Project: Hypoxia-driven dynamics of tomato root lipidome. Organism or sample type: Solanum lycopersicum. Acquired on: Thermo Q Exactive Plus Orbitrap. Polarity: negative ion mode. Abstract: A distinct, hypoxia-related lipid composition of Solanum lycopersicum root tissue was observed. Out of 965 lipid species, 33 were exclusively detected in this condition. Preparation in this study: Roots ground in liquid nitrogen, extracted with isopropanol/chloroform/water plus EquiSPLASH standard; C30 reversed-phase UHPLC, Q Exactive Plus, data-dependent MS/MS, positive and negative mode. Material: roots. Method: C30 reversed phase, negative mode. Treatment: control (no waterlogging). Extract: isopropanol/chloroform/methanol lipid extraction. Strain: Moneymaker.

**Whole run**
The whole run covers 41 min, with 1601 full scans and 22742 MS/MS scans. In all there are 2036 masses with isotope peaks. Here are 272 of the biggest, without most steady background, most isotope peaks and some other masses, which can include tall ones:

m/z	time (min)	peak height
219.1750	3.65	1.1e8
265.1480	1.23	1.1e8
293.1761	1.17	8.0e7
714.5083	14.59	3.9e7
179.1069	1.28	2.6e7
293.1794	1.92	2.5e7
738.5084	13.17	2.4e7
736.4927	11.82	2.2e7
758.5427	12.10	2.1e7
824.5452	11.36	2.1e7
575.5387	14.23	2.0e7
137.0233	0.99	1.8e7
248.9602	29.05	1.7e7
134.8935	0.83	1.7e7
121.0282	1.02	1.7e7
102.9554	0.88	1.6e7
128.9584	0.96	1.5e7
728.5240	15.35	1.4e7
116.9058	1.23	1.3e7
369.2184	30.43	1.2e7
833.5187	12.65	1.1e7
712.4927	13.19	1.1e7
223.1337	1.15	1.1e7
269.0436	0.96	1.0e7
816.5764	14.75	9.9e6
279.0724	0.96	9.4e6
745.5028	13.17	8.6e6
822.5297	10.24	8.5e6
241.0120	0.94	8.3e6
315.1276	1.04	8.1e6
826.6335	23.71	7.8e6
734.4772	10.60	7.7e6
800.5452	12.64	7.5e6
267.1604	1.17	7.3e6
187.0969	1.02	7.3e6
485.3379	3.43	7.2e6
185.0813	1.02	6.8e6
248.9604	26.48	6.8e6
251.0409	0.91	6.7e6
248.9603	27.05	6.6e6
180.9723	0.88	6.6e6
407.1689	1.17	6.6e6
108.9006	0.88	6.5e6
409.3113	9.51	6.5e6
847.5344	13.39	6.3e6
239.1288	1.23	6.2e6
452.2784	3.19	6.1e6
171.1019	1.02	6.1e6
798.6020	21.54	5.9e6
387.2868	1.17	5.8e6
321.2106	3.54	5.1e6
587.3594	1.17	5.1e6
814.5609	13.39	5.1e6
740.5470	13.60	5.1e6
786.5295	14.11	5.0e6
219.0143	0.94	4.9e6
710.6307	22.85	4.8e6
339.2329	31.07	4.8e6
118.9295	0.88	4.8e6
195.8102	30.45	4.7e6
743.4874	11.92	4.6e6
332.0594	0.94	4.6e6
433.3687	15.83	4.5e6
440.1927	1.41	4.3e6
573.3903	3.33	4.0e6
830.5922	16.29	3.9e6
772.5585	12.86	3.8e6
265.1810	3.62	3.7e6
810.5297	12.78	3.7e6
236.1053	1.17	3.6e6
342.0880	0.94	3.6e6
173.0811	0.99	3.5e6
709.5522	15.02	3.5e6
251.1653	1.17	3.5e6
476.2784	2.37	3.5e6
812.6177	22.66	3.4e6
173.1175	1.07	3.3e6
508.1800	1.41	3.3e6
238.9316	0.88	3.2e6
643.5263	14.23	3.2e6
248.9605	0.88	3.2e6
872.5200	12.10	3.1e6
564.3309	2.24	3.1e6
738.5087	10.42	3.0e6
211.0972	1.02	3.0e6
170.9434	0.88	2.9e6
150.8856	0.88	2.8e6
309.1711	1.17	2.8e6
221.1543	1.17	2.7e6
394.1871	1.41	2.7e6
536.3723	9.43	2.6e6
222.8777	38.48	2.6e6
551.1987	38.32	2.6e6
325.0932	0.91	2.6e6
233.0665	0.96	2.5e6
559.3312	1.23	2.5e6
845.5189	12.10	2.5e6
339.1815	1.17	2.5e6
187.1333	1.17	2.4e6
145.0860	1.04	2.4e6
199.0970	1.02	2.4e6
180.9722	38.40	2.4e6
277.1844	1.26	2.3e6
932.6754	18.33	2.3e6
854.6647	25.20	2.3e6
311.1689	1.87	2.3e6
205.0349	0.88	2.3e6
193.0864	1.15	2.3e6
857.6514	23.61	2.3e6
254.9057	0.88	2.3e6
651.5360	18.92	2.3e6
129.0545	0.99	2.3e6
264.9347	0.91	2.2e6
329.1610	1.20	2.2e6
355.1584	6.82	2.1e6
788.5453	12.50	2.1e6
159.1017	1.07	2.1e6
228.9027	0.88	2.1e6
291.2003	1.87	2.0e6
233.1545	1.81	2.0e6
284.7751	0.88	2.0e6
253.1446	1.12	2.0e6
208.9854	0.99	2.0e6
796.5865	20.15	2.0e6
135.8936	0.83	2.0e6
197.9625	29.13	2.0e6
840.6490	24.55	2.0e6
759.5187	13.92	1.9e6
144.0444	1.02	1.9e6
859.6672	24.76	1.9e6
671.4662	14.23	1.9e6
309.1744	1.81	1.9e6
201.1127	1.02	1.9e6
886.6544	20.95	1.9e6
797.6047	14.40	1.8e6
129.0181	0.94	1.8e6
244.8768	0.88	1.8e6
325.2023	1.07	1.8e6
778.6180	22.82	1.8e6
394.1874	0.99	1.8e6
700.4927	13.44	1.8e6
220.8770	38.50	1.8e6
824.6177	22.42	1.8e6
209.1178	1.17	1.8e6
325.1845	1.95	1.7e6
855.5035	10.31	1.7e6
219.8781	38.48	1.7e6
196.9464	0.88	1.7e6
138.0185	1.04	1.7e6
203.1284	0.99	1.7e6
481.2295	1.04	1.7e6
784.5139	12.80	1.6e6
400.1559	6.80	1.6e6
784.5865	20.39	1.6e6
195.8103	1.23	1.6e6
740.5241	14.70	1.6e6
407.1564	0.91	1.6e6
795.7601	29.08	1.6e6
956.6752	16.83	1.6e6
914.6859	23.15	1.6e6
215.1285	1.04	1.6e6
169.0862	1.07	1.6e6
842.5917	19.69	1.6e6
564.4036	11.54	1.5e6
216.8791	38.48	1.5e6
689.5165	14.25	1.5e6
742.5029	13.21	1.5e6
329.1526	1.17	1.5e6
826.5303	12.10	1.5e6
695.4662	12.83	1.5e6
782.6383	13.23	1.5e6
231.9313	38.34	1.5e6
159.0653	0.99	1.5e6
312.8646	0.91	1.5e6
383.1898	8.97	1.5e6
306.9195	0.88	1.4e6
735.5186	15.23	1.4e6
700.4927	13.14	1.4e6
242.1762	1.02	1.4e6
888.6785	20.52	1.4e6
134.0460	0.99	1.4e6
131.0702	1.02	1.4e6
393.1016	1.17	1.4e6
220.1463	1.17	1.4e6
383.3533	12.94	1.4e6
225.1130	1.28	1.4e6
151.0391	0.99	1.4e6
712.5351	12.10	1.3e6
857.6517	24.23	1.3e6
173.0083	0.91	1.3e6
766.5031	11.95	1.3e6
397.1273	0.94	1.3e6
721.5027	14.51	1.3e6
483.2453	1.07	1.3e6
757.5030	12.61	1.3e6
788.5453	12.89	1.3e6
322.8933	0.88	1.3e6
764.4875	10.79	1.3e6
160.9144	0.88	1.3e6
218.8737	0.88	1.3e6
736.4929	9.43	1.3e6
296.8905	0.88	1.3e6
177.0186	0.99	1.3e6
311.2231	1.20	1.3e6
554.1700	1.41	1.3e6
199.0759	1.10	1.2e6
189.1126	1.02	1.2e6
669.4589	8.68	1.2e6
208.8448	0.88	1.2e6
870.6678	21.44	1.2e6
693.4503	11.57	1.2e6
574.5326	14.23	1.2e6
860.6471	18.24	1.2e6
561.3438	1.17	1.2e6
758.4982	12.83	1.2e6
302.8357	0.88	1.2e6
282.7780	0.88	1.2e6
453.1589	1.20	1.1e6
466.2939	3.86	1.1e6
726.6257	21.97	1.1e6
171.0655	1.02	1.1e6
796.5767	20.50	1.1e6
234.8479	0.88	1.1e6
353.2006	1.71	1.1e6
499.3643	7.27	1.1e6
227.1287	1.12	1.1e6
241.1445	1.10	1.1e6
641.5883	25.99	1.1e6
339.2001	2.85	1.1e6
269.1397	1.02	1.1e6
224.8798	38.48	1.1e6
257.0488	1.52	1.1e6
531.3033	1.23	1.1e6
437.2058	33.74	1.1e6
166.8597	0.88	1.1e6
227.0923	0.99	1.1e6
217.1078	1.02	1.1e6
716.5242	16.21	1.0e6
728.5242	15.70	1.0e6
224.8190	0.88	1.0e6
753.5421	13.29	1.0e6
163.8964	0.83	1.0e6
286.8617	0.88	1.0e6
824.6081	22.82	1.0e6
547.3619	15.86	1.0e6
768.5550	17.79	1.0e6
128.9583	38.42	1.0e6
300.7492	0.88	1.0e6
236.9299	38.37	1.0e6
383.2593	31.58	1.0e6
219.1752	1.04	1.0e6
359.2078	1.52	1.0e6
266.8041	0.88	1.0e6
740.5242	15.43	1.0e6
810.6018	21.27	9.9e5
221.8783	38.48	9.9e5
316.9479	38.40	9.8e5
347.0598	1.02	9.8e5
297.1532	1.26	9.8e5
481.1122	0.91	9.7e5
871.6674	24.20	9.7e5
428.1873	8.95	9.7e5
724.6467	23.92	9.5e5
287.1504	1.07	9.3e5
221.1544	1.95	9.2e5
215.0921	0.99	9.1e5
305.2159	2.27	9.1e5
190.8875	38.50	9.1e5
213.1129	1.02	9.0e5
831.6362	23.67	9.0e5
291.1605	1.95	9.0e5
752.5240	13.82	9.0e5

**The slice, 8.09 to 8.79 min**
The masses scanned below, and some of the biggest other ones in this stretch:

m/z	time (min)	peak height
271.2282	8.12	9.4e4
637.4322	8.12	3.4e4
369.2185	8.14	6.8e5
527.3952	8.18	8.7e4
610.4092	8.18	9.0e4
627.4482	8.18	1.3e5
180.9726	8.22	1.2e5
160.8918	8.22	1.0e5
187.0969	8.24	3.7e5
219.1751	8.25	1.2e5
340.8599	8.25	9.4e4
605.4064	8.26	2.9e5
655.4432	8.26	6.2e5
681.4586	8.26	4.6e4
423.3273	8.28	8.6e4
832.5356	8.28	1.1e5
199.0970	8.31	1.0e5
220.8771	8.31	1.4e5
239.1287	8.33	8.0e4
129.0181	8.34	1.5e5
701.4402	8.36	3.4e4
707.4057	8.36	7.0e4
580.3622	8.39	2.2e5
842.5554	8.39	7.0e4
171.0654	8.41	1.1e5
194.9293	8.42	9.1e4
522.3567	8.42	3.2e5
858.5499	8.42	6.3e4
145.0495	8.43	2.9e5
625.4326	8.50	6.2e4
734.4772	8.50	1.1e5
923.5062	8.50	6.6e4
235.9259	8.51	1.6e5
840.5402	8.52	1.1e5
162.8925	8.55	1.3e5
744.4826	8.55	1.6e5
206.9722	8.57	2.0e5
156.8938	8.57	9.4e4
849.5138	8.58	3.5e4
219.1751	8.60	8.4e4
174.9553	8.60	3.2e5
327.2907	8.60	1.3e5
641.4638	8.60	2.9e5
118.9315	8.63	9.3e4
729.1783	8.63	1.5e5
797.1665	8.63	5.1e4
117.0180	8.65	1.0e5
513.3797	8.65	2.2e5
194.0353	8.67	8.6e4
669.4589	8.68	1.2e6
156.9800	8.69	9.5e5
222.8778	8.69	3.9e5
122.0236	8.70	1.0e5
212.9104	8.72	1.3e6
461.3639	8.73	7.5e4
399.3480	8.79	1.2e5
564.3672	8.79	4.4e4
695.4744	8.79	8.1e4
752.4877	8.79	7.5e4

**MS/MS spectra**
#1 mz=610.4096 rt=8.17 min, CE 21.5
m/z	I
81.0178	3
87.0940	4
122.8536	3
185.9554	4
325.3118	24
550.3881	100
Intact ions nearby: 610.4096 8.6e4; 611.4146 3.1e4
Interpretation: [M+HCOO]- of LPC 21:0, C29H60NO7P (rule-based lipid annotation).
Annotated peaks: 325.3118 = C21H41O2- | 550.3881 = C28H57NO7P- (C2H4O2 lost)

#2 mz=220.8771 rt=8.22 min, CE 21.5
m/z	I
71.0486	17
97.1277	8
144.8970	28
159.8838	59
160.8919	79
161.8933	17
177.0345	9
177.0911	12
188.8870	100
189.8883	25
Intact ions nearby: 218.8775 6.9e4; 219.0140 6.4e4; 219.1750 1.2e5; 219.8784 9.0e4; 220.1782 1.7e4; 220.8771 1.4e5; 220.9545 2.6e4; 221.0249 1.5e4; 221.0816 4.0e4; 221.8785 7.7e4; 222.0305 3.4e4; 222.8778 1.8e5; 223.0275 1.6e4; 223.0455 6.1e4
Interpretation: Reads as inorganic or metal-containing ion.

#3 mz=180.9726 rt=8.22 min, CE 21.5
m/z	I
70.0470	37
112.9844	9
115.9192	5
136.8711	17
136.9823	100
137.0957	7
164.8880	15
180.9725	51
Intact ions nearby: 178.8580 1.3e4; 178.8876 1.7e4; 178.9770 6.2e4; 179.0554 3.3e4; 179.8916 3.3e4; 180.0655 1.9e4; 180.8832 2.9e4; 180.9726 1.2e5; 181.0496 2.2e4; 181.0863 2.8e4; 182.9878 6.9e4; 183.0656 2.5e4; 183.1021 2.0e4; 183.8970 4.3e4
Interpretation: Reads as inorganic or metal-containing ion.

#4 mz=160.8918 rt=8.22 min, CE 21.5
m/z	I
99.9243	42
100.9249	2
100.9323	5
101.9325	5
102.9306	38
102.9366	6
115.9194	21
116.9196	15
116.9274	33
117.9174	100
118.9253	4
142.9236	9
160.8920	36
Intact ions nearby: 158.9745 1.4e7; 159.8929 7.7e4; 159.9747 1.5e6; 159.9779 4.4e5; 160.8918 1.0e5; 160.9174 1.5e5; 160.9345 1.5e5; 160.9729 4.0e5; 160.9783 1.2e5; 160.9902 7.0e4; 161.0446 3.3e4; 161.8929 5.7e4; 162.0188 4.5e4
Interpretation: Reads as inorganic or metal-containing ion. The spectrum may be mixed.

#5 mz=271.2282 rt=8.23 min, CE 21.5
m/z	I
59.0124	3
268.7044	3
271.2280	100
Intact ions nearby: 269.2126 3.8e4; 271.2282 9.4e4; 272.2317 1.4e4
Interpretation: Best ion formula, uncertain: C16H31O3-. A better scan would help confirm this.

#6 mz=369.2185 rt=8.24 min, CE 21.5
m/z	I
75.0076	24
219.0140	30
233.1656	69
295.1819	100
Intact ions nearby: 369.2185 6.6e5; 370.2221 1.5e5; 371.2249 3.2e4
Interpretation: Best ion formula, uncertain: C22H29N2O3-. A better scan would help confirm this.
Annotated peaks: 233.1656 = C14H21N2O- | 295.1819 = C19H23N2O- (C3H6O2 lost)

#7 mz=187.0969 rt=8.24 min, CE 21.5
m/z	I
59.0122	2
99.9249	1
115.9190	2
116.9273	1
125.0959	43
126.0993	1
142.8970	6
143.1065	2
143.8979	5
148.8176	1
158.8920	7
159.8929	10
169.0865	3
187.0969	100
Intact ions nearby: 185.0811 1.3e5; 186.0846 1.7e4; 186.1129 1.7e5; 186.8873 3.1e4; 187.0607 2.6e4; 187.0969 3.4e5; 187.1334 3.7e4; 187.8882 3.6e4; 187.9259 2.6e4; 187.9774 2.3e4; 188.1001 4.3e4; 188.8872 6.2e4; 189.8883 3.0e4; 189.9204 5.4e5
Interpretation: Reads as inorganic or metal-containing ion. A better scan would help confirm this.

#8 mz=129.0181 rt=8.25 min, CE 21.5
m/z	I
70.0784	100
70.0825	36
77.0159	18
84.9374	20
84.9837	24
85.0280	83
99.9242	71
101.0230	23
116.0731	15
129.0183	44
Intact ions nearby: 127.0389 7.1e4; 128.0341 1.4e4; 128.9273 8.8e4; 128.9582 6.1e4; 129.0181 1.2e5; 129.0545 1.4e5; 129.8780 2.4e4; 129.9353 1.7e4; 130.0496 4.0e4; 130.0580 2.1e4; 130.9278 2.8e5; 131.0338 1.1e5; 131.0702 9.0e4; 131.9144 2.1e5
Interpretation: Reads as inorganic or metal-containing ion. A better scan would help confirm this. The spectrum may be mixed.

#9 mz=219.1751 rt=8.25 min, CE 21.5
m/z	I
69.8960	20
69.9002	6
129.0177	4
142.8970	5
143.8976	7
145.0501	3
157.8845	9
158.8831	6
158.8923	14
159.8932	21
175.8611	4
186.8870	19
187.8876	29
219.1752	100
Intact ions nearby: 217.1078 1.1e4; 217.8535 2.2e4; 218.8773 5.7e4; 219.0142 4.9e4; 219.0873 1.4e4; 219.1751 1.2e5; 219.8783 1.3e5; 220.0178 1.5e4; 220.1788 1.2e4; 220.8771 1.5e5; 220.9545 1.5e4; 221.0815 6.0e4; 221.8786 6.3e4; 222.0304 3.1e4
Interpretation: Reads as inorganic or metal-containing ion. The spectrum may be mixed.

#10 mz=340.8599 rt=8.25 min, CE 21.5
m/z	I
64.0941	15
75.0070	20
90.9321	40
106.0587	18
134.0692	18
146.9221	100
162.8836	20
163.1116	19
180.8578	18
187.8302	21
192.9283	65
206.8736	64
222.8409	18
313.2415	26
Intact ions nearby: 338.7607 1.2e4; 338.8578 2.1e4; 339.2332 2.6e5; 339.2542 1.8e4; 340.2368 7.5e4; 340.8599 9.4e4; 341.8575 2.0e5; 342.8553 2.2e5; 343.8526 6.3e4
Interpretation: Reads as inorganic or metal-containing ion.

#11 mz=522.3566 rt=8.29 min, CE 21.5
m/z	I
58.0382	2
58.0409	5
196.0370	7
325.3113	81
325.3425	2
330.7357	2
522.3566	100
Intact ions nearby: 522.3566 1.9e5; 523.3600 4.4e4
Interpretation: [M-H]- of LPE 21:0, C26H54NO7P (rule-based lipid annotation).
Annotated peaks: 325.3113 = C21H41O2- | 522.3566 = C26H53NO7P- precursor

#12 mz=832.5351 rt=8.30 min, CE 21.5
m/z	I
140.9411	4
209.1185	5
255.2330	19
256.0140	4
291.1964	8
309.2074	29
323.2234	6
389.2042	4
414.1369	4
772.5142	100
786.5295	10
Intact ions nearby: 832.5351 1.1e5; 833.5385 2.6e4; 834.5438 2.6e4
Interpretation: The ion is C43H79NO12P-.
Annotated peaks: 209.1185 = C12H17O3- | 255.2330 = C16H31O2- | 291.1964 = C18H27O3- | 309.2074 = C18H29O4- | 323.2234 = C19H31O4- | 772.5142 = C41H75NO10P- (C2H4O2 lost) | 786.5295 = C42H77NO10P- (CH2O2 lost)

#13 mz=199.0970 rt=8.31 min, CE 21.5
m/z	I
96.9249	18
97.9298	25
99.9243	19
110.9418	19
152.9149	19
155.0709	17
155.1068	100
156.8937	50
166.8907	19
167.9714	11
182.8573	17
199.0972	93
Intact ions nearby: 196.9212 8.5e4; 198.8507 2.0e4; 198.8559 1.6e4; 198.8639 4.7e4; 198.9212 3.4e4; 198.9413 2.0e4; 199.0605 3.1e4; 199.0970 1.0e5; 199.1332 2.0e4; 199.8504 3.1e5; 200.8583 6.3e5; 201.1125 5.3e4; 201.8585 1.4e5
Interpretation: Precursor loses CO2 to 155.1068. The spectrum may be mixed.

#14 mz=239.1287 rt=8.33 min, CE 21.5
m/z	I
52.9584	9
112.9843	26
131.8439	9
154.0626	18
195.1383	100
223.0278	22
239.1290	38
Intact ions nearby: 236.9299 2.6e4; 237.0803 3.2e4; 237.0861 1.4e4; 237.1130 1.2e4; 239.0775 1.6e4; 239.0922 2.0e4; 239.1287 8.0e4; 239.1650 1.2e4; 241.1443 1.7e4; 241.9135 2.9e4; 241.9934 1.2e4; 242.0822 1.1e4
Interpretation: Precursor loses CO2 to 195.1383.

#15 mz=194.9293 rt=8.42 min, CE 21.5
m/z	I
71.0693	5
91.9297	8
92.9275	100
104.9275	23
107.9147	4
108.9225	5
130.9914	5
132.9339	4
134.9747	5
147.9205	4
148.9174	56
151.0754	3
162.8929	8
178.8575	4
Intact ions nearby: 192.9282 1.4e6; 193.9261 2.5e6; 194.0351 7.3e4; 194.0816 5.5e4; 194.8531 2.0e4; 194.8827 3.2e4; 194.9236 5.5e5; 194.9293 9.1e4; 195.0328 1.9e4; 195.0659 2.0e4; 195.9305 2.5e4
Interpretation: Reads as inorganic or metal-containing ion. The spectrum may be mixed.

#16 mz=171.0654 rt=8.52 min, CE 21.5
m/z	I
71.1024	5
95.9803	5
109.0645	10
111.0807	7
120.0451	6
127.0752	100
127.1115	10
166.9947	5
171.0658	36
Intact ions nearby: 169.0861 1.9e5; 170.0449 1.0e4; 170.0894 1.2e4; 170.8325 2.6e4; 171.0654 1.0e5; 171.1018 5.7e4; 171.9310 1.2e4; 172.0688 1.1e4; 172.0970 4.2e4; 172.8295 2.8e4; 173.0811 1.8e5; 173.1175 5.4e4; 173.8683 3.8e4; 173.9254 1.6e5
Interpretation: Precursor loses CO2 to 127.0752.

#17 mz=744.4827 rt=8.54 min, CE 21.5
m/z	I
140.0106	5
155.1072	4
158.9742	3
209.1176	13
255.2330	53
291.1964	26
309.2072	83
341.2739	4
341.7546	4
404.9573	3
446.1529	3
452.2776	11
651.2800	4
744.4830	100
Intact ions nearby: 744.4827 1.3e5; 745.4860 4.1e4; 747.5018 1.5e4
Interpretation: Likely formula C39H72NO10P ([M-H]-, ion C39H71NO10P-). Likely class: Glycerophospholipids.
Annotated peaks: 155.1072 = C9H15O2- | 209.1176 = C12H17O3- | 255.2330 = C16H31O2- | 291.1964 = C18H27O3- | 309.2072 = C18H29O4- | 452.2776 = C21H43NO7P- | 744.4830 = C39H71NO10P- precursor

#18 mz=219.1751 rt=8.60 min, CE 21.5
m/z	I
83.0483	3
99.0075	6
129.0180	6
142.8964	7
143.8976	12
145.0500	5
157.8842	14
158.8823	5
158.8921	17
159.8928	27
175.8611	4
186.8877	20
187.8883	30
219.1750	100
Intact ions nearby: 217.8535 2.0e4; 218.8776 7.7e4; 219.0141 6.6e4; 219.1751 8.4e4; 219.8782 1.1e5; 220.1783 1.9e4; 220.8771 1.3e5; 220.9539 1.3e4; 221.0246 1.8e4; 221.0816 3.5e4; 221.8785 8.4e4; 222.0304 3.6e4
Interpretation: Reads as inorganic or metal-containing ion. A better scan would help confirm this. The spectrum may be mixed.

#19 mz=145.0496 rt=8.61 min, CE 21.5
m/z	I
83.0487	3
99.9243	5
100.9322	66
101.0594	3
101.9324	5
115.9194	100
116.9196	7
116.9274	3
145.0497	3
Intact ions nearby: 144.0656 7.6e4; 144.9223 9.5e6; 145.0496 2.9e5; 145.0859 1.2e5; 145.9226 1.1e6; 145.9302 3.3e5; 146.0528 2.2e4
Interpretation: Reads as inorganic or metal-containing ion. The spectrum may be mixed.

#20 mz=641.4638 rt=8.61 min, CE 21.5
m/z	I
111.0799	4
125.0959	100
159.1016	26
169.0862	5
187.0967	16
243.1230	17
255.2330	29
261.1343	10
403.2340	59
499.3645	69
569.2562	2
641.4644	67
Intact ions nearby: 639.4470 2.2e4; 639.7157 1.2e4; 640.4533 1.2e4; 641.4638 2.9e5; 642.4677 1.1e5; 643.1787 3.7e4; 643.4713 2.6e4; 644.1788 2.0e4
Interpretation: The ion is C36H65O9-.
Annotated peaks: 159.1016 = C8H15O3- | 169.0862 = C9H13O3- | 187.0967 = C9H15O4- | 243.1230 = C12H19O5- | 255.2330 = C16H31O2- | 261.1343 = C12H21O6- | 403.2340 = C20H35O8- | 499.3645 = C28H51O7- | 641.4644 = C36H65O9- precursor

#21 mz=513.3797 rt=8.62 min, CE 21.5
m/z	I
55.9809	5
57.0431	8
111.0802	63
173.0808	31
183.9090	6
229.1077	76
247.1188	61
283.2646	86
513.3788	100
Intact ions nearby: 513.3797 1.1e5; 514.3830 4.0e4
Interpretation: The ion is C29H53O7-. Likely class: Glycerolipids.
Annotated peaks: 229.1077 = C11H17O5- | 247.1188 = C11H19O6- | 283.2646 = C18H35O2- | 513.3788 = C29H53O7- precursor

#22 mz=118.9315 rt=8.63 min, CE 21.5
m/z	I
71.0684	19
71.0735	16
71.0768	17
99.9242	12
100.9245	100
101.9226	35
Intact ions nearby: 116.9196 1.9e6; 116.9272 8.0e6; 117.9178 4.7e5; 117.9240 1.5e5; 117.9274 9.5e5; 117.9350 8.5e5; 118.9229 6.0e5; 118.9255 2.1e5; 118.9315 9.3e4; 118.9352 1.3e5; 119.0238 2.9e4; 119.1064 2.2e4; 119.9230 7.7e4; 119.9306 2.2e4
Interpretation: Reads as inorganic or metal-containing ion. The spectrum may be mixed.

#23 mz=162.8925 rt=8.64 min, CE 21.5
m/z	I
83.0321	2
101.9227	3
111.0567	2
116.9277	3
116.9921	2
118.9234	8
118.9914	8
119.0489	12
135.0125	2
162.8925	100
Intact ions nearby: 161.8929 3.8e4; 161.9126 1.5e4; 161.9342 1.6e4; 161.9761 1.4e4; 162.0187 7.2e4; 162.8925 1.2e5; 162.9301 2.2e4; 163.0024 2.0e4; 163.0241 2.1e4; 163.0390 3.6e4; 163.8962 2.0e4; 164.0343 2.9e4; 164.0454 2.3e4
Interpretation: Reads as inorganic or metal-containing ion. A better scan would help confirm this.

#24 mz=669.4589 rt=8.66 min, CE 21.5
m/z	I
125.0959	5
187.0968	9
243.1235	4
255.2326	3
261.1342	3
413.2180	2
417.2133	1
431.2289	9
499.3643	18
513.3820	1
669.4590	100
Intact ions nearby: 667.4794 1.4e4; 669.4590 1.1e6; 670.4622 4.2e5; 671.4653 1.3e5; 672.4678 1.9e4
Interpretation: Best ion formula, uncertain: C37H65O10-.
Annotated peaks: 187.0968 = C9H15O4- | 243.1235 = C12H19O5- | 255.2326 = C16H31O2- | 261.1342 = C12H21O6- | 413.2180 = C21H33O8- | 431.2289 = C21H35O9- | 499.3643 = C28H51O7- | 669.4590 = C37H65O10- precursor

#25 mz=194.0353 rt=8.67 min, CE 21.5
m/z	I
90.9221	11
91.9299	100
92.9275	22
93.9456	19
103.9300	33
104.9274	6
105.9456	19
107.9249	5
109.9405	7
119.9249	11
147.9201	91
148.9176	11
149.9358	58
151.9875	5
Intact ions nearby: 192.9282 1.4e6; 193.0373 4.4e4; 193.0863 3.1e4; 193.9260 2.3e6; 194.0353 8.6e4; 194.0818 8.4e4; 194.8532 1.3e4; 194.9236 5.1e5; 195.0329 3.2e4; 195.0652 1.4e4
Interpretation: Reads as inorganic or metal-containing ion. The spectrum may be mixed.

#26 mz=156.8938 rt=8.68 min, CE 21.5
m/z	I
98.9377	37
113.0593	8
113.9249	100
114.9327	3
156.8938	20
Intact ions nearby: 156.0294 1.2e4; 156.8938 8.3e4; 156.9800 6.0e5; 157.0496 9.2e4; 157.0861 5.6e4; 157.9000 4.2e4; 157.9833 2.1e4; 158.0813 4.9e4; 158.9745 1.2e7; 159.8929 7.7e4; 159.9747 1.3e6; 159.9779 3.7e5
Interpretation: Reads as inorganic or metal-containing ion. The spectrum may be mixed.

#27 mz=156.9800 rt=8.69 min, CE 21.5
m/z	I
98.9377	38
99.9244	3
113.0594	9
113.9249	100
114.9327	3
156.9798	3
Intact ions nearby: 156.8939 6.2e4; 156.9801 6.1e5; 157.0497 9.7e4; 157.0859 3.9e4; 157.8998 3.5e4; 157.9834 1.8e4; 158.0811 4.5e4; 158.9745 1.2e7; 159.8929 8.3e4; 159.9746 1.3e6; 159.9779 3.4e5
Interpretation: Reads as inorganic or metal-containing ion.

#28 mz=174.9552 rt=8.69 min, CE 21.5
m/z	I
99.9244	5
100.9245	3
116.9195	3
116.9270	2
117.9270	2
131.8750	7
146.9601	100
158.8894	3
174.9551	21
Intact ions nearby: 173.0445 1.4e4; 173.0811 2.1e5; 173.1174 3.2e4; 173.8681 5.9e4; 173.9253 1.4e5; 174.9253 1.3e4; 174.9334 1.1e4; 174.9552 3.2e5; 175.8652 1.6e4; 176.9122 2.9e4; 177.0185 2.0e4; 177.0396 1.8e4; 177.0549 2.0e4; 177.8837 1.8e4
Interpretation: Reads as inorganic or metal-containing ion.

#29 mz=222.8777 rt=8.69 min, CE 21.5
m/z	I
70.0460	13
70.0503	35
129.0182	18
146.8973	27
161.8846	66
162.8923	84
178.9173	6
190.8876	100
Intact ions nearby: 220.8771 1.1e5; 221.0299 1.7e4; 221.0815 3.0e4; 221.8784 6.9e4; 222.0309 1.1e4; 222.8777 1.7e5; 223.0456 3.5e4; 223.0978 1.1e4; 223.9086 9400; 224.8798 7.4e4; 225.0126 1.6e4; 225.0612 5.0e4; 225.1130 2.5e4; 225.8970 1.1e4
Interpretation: Reads as inorganic or metal-containing ion.

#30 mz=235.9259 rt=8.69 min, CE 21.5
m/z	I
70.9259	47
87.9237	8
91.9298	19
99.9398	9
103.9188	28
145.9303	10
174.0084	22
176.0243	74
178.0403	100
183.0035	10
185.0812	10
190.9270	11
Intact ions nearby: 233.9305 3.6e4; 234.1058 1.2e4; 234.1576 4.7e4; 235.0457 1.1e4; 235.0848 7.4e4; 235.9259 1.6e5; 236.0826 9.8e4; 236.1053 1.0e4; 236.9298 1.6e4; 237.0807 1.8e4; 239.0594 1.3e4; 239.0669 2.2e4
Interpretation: Reads as inorganic or metal-containing ion. A better scan would help confirm this.

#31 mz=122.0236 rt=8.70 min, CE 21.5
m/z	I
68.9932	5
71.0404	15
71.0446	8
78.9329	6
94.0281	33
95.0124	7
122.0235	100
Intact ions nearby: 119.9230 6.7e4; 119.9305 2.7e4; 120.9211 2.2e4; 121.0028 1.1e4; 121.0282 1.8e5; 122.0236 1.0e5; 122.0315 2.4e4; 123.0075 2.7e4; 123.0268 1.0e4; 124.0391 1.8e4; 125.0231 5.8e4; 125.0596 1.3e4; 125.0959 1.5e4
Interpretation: Precursor loses HCN to 95.0124, CO to 94.0281.

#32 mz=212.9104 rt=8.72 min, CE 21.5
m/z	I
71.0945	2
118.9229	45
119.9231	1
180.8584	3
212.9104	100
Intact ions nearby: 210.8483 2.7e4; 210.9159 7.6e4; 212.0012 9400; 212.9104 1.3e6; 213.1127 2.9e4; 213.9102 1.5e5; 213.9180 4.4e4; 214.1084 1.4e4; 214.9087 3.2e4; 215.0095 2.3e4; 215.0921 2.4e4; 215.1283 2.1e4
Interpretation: Reads as inorganic or metal-containing ion.

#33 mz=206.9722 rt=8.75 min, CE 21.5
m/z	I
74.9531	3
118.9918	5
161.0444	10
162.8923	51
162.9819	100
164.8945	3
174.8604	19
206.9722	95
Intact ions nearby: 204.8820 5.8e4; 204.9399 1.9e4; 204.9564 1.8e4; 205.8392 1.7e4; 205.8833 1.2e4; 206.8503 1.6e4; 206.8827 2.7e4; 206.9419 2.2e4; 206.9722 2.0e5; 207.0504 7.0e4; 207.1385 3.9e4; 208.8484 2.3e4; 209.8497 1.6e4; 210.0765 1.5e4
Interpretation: Reads as inorganic or metal-containing ion.

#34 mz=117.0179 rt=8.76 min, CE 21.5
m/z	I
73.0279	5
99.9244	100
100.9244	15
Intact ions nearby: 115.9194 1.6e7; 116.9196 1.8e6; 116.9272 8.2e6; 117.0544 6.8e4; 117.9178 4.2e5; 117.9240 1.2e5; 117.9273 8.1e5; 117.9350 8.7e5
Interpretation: Reads as inorganic or metal-containing ion. The spectrum may be mixed.

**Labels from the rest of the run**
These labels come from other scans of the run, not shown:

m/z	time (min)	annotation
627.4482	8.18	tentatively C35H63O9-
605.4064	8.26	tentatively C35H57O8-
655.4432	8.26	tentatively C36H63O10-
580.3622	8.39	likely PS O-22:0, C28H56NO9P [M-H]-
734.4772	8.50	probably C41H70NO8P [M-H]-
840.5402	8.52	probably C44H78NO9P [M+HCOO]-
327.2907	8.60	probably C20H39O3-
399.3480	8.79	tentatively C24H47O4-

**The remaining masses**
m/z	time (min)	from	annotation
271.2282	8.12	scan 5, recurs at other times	tentatively C16H31O3- (perhaps background, or a peak's tail)
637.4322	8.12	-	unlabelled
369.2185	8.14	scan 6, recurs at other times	tentatively C22H29N2O3- (perhaps background, or a peak's tail)
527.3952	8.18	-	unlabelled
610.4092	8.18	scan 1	LPC 21:0, C29H60NO7P [M+HCOO]-
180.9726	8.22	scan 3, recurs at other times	probably an inorganic or metal-containing ion (perhaps background, or a peak's tail)
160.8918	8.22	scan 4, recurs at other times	probably an inorganic or metal-containing ion (perhaps background, or a peak's tail)
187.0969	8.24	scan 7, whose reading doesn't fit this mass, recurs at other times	unlabelled (perhaps background, or a peak's tail)
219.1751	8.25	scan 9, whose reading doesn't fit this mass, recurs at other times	unlabelled (perhaps background, or a peak's tail)
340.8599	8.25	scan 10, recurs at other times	probably an inorganic or metal-containing ion (perhaps background, or a peak's tail)
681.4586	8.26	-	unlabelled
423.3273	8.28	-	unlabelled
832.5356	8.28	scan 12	C43H79NO12P-
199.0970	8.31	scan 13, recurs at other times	unlabelled (perhaps background, or a peak's tail)
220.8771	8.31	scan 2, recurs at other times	probably an inorganic or metal-containing ion (perhaps background, or a peak's tail)
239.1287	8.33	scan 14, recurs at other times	unlabelled (perhaps background, or a peak's tail)
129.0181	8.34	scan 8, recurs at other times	probably an inorganic or metal-containing ion (perhaps background, or a peak's tail)
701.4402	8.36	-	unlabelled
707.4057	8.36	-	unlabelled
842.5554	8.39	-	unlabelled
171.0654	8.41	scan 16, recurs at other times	unlabelled (perhaps background, or a peak's tail)
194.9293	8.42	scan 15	probably an inorganic or metal-containing ion
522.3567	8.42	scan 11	LPE 21:0, C26H54NO7P [M-H]-
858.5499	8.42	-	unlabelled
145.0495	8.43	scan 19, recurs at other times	probably an inorganic or metal-containing ion (perhaps background, or a peak's tail)
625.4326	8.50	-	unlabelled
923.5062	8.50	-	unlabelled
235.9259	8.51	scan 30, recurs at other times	probably an inorganic or metal-containing ion (perhaps background, or a peak's tail)
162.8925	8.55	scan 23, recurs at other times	probably an inorganic or metal-containing ion (perhaps background, or a peak's tail)
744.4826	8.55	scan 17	probably C39H72NO10P [M-H]-
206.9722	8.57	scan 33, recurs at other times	probably an inorganic or metal-containing ion (perhaps background, or a peak's tail)
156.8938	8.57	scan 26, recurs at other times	probably an inorganic or metal-containing ion (perhaps background, or a peak's tail)
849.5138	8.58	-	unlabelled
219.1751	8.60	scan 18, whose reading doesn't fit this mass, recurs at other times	unlabelled (perhaps background, or a peak's tail)
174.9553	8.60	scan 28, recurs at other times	probably an inorganic or metal-containing ion (perhaps background, or a peak's tail)
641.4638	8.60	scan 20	C36H65O9-
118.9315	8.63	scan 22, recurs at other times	probably an inorganic or metal-containing ion (perhaps background, or a peak's tail)
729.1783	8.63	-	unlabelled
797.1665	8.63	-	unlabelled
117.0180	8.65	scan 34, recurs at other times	probably an inorganic or metal-containing ion (perhaps background, or a peak's tail)
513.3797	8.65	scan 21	C29H53O7-
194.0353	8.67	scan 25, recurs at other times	probably an inorganic or metal-containing ion (perhaps background, or a peak's tail)
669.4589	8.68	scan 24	tentatively C37H65O10-
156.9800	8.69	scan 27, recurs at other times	probably an inorganic or metal-containing ion (perhaps background, or a peak's tail)
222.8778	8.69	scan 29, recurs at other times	probably an inorganic or metal-containing ion (perhaps background, or a peak's tail)
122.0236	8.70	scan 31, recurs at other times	unlabelled (perhaps background, or a peak's tail)
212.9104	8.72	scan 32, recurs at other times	probably an inorganic or metal-containing ion (perhaps background, or a peak's tail)
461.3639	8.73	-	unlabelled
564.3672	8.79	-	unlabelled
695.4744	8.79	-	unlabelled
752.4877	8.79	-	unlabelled